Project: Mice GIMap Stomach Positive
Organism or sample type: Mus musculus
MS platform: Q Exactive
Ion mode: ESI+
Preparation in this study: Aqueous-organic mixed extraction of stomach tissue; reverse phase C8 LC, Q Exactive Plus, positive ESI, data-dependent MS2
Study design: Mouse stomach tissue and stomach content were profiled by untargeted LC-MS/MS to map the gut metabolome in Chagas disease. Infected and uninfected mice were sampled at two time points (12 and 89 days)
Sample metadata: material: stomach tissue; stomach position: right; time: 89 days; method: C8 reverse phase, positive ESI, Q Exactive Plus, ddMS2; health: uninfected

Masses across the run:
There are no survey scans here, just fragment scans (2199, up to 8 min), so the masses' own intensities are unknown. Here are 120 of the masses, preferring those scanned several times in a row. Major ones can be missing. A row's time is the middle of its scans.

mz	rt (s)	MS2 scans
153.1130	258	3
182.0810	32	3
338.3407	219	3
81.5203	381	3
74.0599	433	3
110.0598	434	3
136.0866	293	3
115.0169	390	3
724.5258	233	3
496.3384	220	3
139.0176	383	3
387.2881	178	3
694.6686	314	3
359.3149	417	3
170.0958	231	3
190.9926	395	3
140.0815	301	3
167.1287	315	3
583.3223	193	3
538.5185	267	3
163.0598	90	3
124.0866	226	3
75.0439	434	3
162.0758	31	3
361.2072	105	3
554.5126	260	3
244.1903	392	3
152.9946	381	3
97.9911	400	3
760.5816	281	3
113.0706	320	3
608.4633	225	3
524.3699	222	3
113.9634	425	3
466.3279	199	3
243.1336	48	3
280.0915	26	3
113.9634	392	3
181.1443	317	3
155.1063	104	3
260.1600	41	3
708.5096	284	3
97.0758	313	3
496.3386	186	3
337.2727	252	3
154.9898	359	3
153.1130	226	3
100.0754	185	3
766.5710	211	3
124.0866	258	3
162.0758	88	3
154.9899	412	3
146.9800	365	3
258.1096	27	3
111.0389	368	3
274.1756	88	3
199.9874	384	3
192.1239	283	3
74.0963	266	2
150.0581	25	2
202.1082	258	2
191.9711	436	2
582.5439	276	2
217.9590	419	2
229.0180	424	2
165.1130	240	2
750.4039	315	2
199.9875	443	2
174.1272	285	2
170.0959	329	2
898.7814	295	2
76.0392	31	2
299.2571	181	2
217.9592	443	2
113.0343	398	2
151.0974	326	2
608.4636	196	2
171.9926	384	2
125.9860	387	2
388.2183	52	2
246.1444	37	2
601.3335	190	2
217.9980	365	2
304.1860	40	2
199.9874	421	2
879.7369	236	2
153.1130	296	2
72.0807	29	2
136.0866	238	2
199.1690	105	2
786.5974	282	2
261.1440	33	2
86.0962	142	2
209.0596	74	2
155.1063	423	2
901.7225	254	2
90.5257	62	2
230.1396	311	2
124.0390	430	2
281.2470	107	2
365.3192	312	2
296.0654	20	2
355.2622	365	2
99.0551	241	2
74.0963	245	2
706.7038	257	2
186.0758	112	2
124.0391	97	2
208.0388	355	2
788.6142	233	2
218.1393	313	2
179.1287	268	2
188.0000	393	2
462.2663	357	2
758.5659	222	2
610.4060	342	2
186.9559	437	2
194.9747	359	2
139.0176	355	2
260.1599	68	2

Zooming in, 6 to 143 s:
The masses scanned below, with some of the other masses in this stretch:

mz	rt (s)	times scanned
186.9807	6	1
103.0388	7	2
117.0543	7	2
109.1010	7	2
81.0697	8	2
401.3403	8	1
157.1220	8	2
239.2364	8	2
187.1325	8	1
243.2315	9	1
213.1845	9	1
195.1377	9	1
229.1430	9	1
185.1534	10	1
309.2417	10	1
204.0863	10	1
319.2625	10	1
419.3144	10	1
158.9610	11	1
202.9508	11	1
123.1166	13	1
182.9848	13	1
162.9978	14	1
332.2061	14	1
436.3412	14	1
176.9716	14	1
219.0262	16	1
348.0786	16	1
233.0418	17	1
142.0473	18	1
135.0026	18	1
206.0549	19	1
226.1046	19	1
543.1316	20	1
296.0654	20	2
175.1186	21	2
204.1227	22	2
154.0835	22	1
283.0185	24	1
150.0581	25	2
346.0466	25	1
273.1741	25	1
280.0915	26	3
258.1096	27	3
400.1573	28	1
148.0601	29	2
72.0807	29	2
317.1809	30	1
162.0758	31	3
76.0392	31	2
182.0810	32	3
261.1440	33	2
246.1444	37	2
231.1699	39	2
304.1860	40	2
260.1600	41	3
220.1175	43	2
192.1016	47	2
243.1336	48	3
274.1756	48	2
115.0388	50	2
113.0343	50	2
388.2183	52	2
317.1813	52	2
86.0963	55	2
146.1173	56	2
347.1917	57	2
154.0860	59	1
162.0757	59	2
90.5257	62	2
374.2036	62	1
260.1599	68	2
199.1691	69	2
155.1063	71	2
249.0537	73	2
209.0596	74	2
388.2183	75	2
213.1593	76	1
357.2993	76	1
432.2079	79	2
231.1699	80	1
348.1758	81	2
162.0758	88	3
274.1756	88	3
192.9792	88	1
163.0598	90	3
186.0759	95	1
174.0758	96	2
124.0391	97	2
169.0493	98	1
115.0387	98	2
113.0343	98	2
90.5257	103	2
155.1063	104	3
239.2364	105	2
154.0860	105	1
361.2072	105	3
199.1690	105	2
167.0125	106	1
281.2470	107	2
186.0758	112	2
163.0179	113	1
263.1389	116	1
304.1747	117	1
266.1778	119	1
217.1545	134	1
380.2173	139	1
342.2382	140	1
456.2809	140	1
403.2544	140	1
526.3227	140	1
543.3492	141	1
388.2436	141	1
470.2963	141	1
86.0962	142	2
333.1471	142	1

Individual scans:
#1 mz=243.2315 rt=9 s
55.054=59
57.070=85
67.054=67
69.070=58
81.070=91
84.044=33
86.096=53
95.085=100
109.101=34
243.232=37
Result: Small ions: 69.070 C5H9+, 57.070 C4H9+, 55.054 C4H7+.

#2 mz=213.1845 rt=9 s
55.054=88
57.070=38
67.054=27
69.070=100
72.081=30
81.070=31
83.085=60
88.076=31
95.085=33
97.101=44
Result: Small ions: 97.101 C7H13+, 95.085 C7H11+, 83.085 C6H11+, 81.070 C6H9+, 69.070 C5H9+, 67.054 C5H7+, 57.070 C4H9+, 55.054 C4H7+.

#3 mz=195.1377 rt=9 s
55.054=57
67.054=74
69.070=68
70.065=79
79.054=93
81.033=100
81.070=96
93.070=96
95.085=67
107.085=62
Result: Small ions: 107.085 C8H11+, 95.085 C7H11+, 93.070 C7H9+, 81.070 C6H9+, 81.033 C5H5O+, 79.054 C6H7+, 69.070 C5H9+, 67.054 C5H7+, 55.054 C4H7+.

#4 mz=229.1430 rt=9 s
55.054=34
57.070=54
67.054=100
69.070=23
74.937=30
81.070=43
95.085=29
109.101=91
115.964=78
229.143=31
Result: Small ions: 109.101 C8H13+, 95.085 C7H11+, 81.070 C6H9+, 69.070 C5H9+, 67.054 C5H7+, 57.070 C4H9+, 55.054 C4H7+.

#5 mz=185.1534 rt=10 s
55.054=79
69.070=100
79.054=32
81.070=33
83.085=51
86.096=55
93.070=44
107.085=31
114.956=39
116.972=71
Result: Small ions: 83.085 C6H11+, 81.070 C6H9+, 69.070 C5H9+, 55.054 C4H7+.

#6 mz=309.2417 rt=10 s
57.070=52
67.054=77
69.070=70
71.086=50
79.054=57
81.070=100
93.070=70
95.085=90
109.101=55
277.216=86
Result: A weak lead: FA 18:3;O methyl ester, C19H32O3, [M+H]+.
Fragment ions:
- 57.070: C4H9+
- 67.054: C5H7+
- 69.070: C5H9+
- 71.086: C5H11+
- 79.054: C6H7+
- 81.070: C6H9+
- 93.070: C7H9+
- 95.085: C7H11+
- 109.101: C8H13+
- 277.216: C18H29O2+ loss of CH4O

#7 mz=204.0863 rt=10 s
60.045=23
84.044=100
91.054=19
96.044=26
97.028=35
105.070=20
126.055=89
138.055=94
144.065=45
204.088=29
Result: [M+H-H2O]+ of C8H15NO6; probably N-acetylglucosamine, CC(=O)NC1C(O)OC(CO)C(O)C1O or a near isomer.
Fragment ions:
- 60.045: C2H6NO+
- 84.044: C4H6NO+
- 91.054: C7H7+
- 96.044: C5H6NO+
- 97.028: C5H5O2+
- 126.055: C6H8NO2+ loss of C2H6O3
- 138.055: C7H8NO2+
- 144.065: C6H10NO3+ loss of C2H4O2
- 204.088: C8H14NO5+ precursor
Chance of each structure for C8H15NO6 [M+H-H2O]+:
- N-acetylglucosamine, CC(=O)NC1C(O)OC(CO)C(O)C1O 44%
- N-Acetyl-D-Mannosamine, CC(=O)NC(C=O)C(O)C(O)C(O)CO 5%
- not listed 51%

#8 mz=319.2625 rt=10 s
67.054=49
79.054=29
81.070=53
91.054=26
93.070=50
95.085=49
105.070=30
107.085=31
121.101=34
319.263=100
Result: A weak lead: FA 20:3;O methyl ester, C21H36O3, [M+H-H2O]+.
Fragment ions:
- 67.054: C5H7+
- 79.054: C6H7+
- 81.070: C6H9+
- 91.054: C7H7+
- 93.070: C7H9+
- 95.085: C7H11+
- 105.070: C8H9+
- 107.085: C8H11+
- 121.101: C9H13+
- 319.263: C21H35O2+ precursor

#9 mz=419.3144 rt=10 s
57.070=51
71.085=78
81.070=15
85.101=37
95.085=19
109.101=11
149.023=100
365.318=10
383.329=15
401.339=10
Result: [M+H]+ of C26H42O4; a weak lead is Diisononyl phthalate, CC(C)CCCCCCOC(=O)c1ccccc1C(=O)OCCCCCCC(C)C or something close to it. Likely class: Benzene and substituted derivatives.
Fragment ions:
- 57.070: C4H9+
- 71.085: C5H11+
- 81.070: C6H9+
- 85.101: C6H13+
- 95.085: C7H11+
- 109.101: C8H13+
- 149.023: C8H5O3+

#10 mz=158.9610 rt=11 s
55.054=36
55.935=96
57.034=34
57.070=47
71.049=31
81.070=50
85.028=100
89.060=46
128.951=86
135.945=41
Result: Probably not a sample metabolite as such: iron adduct ion, FeC3H5NO3+. This scan alone may not settle the call.

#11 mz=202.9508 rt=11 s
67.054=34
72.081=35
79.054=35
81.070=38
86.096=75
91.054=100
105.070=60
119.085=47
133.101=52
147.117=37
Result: Reads as inorganic or metal-containing ion. This scan alone may not settle the call.

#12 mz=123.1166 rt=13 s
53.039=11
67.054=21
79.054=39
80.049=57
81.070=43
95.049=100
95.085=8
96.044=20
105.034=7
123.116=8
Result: Composition C9H15+; not identified further.

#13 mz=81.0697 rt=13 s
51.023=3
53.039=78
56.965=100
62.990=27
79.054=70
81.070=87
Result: Composition C6H9+; not identified further.

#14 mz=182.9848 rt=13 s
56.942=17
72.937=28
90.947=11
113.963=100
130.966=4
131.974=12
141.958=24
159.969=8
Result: Reads as inorganic or metal-containing ion.

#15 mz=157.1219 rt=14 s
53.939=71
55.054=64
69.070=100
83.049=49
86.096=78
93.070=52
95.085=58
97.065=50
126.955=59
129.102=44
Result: Small ions: 129.102 C6H13N2O+, 97.065 C6H9O+, 95.085 C7H11+, 86.096 C5H12N+, 83.049 C5H7O+, 69.070 C5H9+, 55.054 C4H7+. Often a marker: 86.096 (leucine or isoleucine immonium); isomers are possible.

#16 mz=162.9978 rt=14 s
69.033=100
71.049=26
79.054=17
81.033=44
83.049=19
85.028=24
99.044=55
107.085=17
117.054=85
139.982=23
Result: Reads as inorganic or metal-containing ion. This scan alone may not settle the call.

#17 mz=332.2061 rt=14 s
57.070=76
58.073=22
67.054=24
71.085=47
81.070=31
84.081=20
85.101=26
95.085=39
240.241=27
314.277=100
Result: Small ions: 95.085 C7H11+, 85.101 C6H13+, 84.081 C5H10N+, 81.070 C6H9+, 71.085 C5H11+, 67.054 C5H7+, 57.070 C4H9+. Often a marker: 84.081 (lysine or pipecolate immonium); isomers are possible.

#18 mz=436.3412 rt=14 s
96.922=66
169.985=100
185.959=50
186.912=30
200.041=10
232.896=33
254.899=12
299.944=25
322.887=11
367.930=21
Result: Ion formula probably C26H46NO4+. This scan alone may not settle the call. Some main peaks are unassigned, so the spectrum may be mixed.

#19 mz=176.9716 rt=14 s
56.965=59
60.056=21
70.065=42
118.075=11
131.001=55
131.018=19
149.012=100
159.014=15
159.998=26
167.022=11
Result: Unknown.

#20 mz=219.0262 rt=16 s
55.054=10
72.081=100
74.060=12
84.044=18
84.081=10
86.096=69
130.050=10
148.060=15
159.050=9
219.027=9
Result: Small ions: 130.050 C5H8NO3+, 84.044 C4H6NO+, 74.060 C3H8NO+. Often a marker: 84.044 (glutamate or glutamine fragment); isomers are possible.

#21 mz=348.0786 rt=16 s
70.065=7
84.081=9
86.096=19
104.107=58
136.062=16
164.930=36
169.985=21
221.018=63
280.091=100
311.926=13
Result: Small ions: 136.062 C5H6N5+, 104.107 C5H14NO+, 86.096 C5H12N+, 84.081 C5H10N+, 70.065 C4H8N+. Often a marker: 136.062 (protonated adenine), 104.107 (choline), 86.096 (leucine or isoleucine immonium); isomers are possible.

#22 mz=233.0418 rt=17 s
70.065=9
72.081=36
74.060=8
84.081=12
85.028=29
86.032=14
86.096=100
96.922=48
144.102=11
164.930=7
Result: Small ions: 85.028 C4H5O2+, 84.081 C5H10N+, 74.060 C3H8NO+, 72.081 C4H10N+, 70.065 C4H8N+.

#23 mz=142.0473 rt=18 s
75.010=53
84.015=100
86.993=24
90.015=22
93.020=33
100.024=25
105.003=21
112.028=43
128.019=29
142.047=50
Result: Ion formula probably C4H9NNaO3+. This scan alone may not settle the call. Some main peaks are unassigned, so the spectrum may be mixed.

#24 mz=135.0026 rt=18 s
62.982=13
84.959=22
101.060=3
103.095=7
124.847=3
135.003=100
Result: Reads as inorganic or metal-containing ion.

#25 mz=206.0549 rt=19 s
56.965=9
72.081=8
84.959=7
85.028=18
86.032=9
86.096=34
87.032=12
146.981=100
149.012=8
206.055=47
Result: Tentatively Phosphocholine, C[N+](C)(C)CCOP(=O)([O-])O (C5H14NO4P, [M+Na]+). This scan alone may not settle the call.
Fragment ions:
- 72.081: C4H10N+
- 86.096: C5H12N+
- 146.981: C2H5NaO4P+ loss of C3H9N
- 206.055: C5H14NNaO4P+ precursor
Chance of each structure for C5H14NO4P [M+Na]+:
- Phosphocholine, C[N+](C)(C)CCOP(=O)([O-])O 67%
- not listed 33%

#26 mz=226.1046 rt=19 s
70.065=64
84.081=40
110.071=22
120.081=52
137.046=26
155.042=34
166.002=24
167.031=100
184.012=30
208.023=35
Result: Composition C9H17NNaO4+; not identified further. This scan alone may not settle the call.

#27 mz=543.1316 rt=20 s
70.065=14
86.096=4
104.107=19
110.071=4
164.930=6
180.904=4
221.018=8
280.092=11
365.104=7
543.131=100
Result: Small ions: 110.071 C5H8N3+, 104.107 C5H14NO+, 86.096 C5H12N+, 70.065 C4H8N+. Often a marker: 110.071 (histidine immonium), 104.107 (choline), 86.096 (leucine or isoleucine immonium); isomers are possible.

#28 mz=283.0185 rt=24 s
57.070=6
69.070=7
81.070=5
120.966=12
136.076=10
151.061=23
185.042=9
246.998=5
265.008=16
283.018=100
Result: Losses from the precursor: H2O to 265.008, 2 H2O to 246.998, H3PO4 to 185.042, C6H10O5 to 120.966. Small ions: 81.070 C6H9+, 69.070 C5H9+, 57.070 C4H9+.

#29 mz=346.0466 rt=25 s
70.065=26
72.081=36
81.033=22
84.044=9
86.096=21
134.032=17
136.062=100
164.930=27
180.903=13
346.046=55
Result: Small ions: 136.062 C5H6N5+, 86.096 C5H12N+, 84.044 C4H6NO+, 81.033 C5H5O+, 72.081 C4H10N+, 70.065 C4H8N+. Often a marker: 136.062 (protonated adenine), 86.096 (leucine or isoleucine immonium), 70.065 (proline immonium); isomers are possible.

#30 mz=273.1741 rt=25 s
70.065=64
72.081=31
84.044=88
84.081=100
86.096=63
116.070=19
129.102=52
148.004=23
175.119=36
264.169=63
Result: Small ions: 129.102 C6H13N2O+, 86.096 C5H12N+, 84.081 C5H10N+, 84.044 C4H6NO+, 72.081 C4H10N+, 70.065 C4H8N+. Often a marker: 86.096 (leucine or isoleucine immonium), 84.081 (lysine or pipecolate immonium), 84.044 (glutamate or glutamine fragment); isomers are possible.

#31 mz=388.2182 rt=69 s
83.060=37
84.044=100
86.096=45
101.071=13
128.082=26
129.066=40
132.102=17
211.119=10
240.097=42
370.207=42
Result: Ion C16H30N5O6+, likely [M+H]+ of C16H29N5O6; structure open.
Fragment ions:
- 83.060: C4H7N2+
- 84.044: C4H6NO+
- 86.096: C5H12N+
- 101.071: C4H9N2O+
- 128.082: C5H10N3O+
- 129.066: C5H9N2O2+
- 132.102: C6H14NO2+
- 211.119: C9H15N4O2+
- 240.097: C10H14N3O4+
- 370.207: C16H28N5O5+ loss of H2O
Chance of each structure for C16H29N5O6 [M+H]+:
- Gln-Gln-Leu, CC(C)CC(NC(=O)C(CCC(N)=O)NC(=O)C(N)CCC(N)=O)C(=O)O 28%
- Gln-Gln-Ile, CCC(C)C(NC(=O)C(CCC(N)=O)NC(=O)C(N)CCC(N)=O)C(=O)O 15%
- not listed 57%

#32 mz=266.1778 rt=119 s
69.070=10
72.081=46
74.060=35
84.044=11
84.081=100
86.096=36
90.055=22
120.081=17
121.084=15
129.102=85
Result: Small ions: 90.055 C3H8NO2+, 86.096 C5H12N+, 74.060 C3H8NO+, 72.081 C4H10N+. Often a marker: 86.096 (leucine or isoleucine immonium); isomers are possible.

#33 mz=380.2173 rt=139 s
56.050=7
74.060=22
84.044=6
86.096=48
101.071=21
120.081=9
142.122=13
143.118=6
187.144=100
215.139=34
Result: Ion C19H30N3O5+, likely [M+H]+ of C19H29N3O5; structure open.
Fragment ions:
- 56.050: C3H6N+
- 74.060: C3H8NO+
- 84.044: C4H6NO+
- 86.096: C5H12N+
- 101.071: C4H9N2O+
- 120.081: C8H10N+
- 142.122: C8H16NO+
- 143.118: C7H15N2O+
- 187.144: C9H19N2O2+
- 215.139: C10H19N2O3+
Chance of each structure for C19H29N3O5 [M+H]+:
- Thr-Ile-Phe, CCC(C)C(NC(=O)C(N)C(C)O)C(=O)NC(Cc1ccccc1)C(=O)O 44%
- Thr-Leu-Phe, CC(C)CC(NC(=O)C(N)C(C)O)C(=O)NC(Cc1ccccc1)C(=O)O 7%
- not listed 49%

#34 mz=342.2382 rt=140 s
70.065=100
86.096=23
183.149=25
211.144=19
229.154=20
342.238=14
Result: Putatively diprotin A (C17H31N3O4, [M+H]+): CCC(C)C(N)C(=O)N1CCCC1C(=O)NC(C(=O)O)C(C)CC A positional isomer or stereoisomer could give the same spectrum.
Fragment ions:
- 70.065: C4H8N+
- 86.096: C5H12N+
- 183.149: C10H19N2O+
- 211.144: C11H19N2O2+
- 229.154: C11H21N2O3+
- 342.238: C17H32N3O4+ precursor

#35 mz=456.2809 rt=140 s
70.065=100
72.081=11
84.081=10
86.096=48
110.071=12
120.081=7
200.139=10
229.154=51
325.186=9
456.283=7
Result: Ion C21H38N5O6+, likely [M+H]+ of C21H37N5O6; structure open.
Fragment ions:
- 70.065: C4H8N+
- 72.081: C4H10N+
- 84.081: C5H10N+
- 86.096: C5H12N+
- 110.071: C5H8N3+
- 120.081: C8H10N+
- 200.139: C9H18N3O2+
- 229.154: C11H21N2O3+
- 325.186: C15H25N4O4+
- 456.283: C21H38N5O6+ precursor

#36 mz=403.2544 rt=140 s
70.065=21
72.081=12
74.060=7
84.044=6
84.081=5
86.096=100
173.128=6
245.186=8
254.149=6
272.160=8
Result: Ion C18H35N4O6+, likely [M+H]+ of C18H34N4O6; structure open.
Fragment ions:
- 70.065: C4H8N+
- 72.081: C4H10N+
- 74.060: C3H8NO+
- 84.044: C4H6NO+
- 84.081: C5H10N+
- 86.096: C5H12N+
- 173.128: C8H17N2O2+
- 245.186: C12H25N2O3+
- 254.149: C12H20N3O3+
- 272.160: C12H22N3O4+

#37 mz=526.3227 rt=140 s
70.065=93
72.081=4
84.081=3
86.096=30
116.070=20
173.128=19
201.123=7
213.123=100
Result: Composition C25H44N5O7+; not identified further.
Fragment ions:
- 70.065: C4H8N+
- 86.096: C5H12N+
- 116.070: C5H10NO2+
- 173.128: C8H17N2O2+
- 201.123: C9H17N2O3+
- 213.123: C10H17N2O3+

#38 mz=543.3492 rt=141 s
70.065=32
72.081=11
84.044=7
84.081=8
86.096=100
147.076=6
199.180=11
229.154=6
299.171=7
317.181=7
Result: Composition C25H47N6O7+; not identified further. Another ion of the same compound would help confirm this.
Fragment ions:
- 70.065: C4H8N+
- 72.081: C4H10N+
- 84.044: C4H6NO+
- 84.081: C5H10N+
- 86.096: C5H12N+
- 147.076: C5H11N2O3+
- 199.180: C11H23N2O+
- 229.154: C11H21N2O3+
- 299.171: C13H23N4O4+
- 317.181: C13H25N4O5+

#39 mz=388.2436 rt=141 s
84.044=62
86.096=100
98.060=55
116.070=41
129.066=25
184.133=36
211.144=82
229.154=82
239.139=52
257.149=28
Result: Ion C18H34N3O6+, likely [M+H]+ of C18H33N3O6; structure open.
Fragment ions:
- 84.044: C4H6NO+
- 86.096: C5H12N+
- 98.060: C5H8NO+
- 116.070: C5H10NO2+
- 129.066: C5H9N2O2+
- 184.133: C10H18NO2+
- 211.144: C11H19N2O2+
- 229.154: C11H21N2O3+
- 239.139: C12H19N2O3+
- 257.149: C12H21N2O4+

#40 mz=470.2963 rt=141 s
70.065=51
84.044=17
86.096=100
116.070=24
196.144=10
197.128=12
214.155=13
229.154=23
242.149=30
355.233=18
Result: Ion C22H40N5O6+, likely [M+H]+ of C22H39N5O6; structure open.
Fragment ions:
- 70.065: C4H8N+
- 84.044: C4H6NO+
- 86.096: C5H12N+
- 116.070: C5H10NO2+
- 196.144: C10H18N3O+
- 197.128: C10H17N2O2+
- 214.155: C10H20N3O2+
- 229.154: C11H21N2O3+
- 242.149: C11H20N3O3+
- 355.233: C17H31N4O4+
Chance of each structure for C22H39N5O6 [M+H]+:
- Gln-Leu-Leu-Pro, CC(C)CC(NC(=O)C(N)CCC(N)=O)C(=O)NC(CC(C)C)C(=O)N1CCCC1C(=O)O 8%
- CCC(C)C(NC(=O)C(N)CCC(N)=O)C(=O)NC(CC(C)C)C(=O)N1CCCC1C(=O)O (in silico) 5%
- not listed 87%

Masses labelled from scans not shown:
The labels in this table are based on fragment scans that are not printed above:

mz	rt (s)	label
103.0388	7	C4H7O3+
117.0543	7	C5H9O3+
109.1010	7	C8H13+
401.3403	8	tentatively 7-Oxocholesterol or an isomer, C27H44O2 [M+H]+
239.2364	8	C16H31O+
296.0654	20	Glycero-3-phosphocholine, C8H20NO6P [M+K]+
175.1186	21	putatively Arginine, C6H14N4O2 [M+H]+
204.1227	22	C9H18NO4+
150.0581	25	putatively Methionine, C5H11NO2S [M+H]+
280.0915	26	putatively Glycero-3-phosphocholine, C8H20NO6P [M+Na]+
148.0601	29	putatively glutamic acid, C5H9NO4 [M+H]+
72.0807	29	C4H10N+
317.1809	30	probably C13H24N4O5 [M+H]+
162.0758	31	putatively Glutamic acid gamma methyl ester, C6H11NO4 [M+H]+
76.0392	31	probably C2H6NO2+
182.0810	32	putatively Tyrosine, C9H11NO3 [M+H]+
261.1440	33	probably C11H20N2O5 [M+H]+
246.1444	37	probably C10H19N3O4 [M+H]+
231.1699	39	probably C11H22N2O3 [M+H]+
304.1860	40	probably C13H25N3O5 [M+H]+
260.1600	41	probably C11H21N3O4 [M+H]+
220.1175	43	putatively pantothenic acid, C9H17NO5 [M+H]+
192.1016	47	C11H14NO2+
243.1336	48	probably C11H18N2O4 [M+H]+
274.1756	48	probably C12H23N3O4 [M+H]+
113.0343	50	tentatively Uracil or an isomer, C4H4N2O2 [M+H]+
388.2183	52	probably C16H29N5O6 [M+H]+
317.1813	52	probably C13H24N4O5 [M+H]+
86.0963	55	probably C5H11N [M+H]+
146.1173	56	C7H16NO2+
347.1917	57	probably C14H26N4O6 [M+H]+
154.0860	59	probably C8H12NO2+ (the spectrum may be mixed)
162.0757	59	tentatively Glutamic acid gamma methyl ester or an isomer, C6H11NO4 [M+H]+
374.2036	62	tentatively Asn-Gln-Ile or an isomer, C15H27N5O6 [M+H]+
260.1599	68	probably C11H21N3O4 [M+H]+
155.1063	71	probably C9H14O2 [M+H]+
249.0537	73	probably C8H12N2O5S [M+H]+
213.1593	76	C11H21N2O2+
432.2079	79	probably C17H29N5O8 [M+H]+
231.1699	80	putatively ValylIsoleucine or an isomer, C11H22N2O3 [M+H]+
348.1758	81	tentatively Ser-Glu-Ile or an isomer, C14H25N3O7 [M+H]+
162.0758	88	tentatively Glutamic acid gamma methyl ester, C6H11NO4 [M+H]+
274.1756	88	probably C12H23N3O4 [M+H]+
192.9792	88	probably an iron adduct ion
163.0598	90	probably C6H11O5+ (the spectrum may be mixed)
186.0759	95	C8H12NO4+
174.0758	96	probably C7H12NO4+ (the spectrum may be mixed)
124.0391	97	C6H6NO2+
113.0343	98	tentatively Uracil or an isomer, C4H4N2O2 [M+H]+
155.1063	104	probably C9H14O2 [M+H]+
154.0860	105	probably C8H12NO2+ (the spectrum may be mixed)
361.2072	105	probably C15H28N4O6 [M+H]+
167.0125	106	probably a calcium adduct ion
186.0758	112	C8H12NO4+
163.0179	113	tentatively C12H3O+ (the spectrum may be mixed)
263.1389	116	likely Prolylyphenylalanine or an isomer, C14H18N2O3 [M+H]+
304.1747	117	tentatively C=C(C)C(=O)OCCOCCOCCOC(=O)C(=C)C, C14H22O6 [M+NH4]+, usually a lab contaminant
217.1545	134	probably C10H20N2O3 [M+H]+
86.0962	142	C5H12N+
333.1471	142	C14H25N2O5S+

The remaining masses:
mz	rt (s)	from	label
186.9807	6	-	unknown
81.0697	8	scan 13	probably C6H9+
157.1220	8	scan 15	unknown
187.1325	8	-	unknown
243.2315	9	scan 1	unknown
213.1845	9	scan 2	unknown
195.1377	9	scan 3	unknown
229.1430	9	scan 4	unknown
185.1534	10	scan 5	unknown
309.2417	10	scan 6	tentatively FA 18:3;O methyl ester, C19H32O3 [M+H]+
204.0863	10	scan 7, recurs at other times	likely N-acetylglucosamine or an isomer, C8H15NO6 [M+H-H2O]+ (perhaps background, or a peak's tail)
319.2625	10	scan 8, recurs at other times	tentatively FA 20:3;O methyl ester, C21H36O3 [M+H-H2O]+ (perhaps background, or a peak's tail)
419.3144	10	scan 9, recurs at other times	tentatively Diisononyl phthalate or an isomer, C26H42O4 [M+H]+, usually a lab contaminant (perhaps background, or a peak's tail)
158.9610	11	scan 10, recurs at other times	probably an iron adduct ion (perhaps background, or a peak's tail)
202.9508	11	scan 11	probably an inorganic or metal-containing ion
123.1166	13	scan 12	probably C9H15+
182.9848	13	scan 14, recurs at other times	probably an inorganic or metal-containing ion (perhaps background, or a peak's tail)
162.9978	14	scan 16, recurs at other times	probably an inorganic or metal-containing ion (perhaps background, or a peak's tail)
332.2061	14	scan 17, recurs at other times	unknown (perhaps background, or a peak's tail)
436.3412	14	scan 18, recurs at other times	tentatively C26H46NO4+ (the spectrum may be mixed) (perhaps background, or a peak's tail)
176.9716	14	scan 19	unknown
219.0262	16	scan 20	unknown
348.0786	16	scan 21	unknown
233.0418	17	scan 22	unknown
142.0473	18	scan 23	tentatively C4H9NNaO3+ (the spectrum may be mixed)
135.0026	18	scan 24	probably an inorganic or metal-containing ion
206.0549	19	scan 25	tentatively Phosphocholine, C5H14NO4P [M+Na]+
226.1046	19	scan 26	probably C9H17NNaO4+
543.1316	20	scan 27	unknown
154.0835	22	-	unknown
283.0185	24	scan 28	unknown
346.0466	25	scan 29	unknown
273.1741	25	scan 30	unknown
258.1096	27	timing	probably [M+H]+ of the molecule that gives 280.0915 (putatively Glycero-3-phosphocholine)
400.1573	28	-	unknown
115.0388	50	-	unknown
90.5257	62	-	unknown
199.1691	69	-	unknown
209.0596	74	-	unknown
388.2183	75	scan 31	probably C16H29N5O6 [M+H]+
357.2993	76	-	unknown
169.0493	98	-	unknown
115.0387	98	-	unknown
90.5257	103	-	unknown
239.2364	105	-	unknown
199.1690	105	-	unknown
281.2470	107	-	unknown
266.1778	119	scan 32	unknown
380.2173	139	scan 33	probably C19H29N3O5 [M+H]+
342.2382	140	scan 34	putatively diprotin A or an isomer, C17H31N3O4 [M+H]+
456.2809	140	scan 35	probably C21H37N5O6 [M+H]+
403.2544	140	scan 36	probably C18H34N4O6 [M+H]+
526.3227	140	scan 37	C25H44N5O7+
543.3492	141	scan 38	probably C25H47N6O7+
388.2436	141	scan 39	probably C18H33N3O6 [M+H]+
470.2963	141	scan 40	probably C22H39N5O6 [M+H]+

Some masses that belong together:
- At 26 s, 2 masses probably come from one molecule, putatively Glycero-3-phosphocholine (C8H20NO6P): 280.0915 [M+Na]+ and 258.1096 [M+H]+.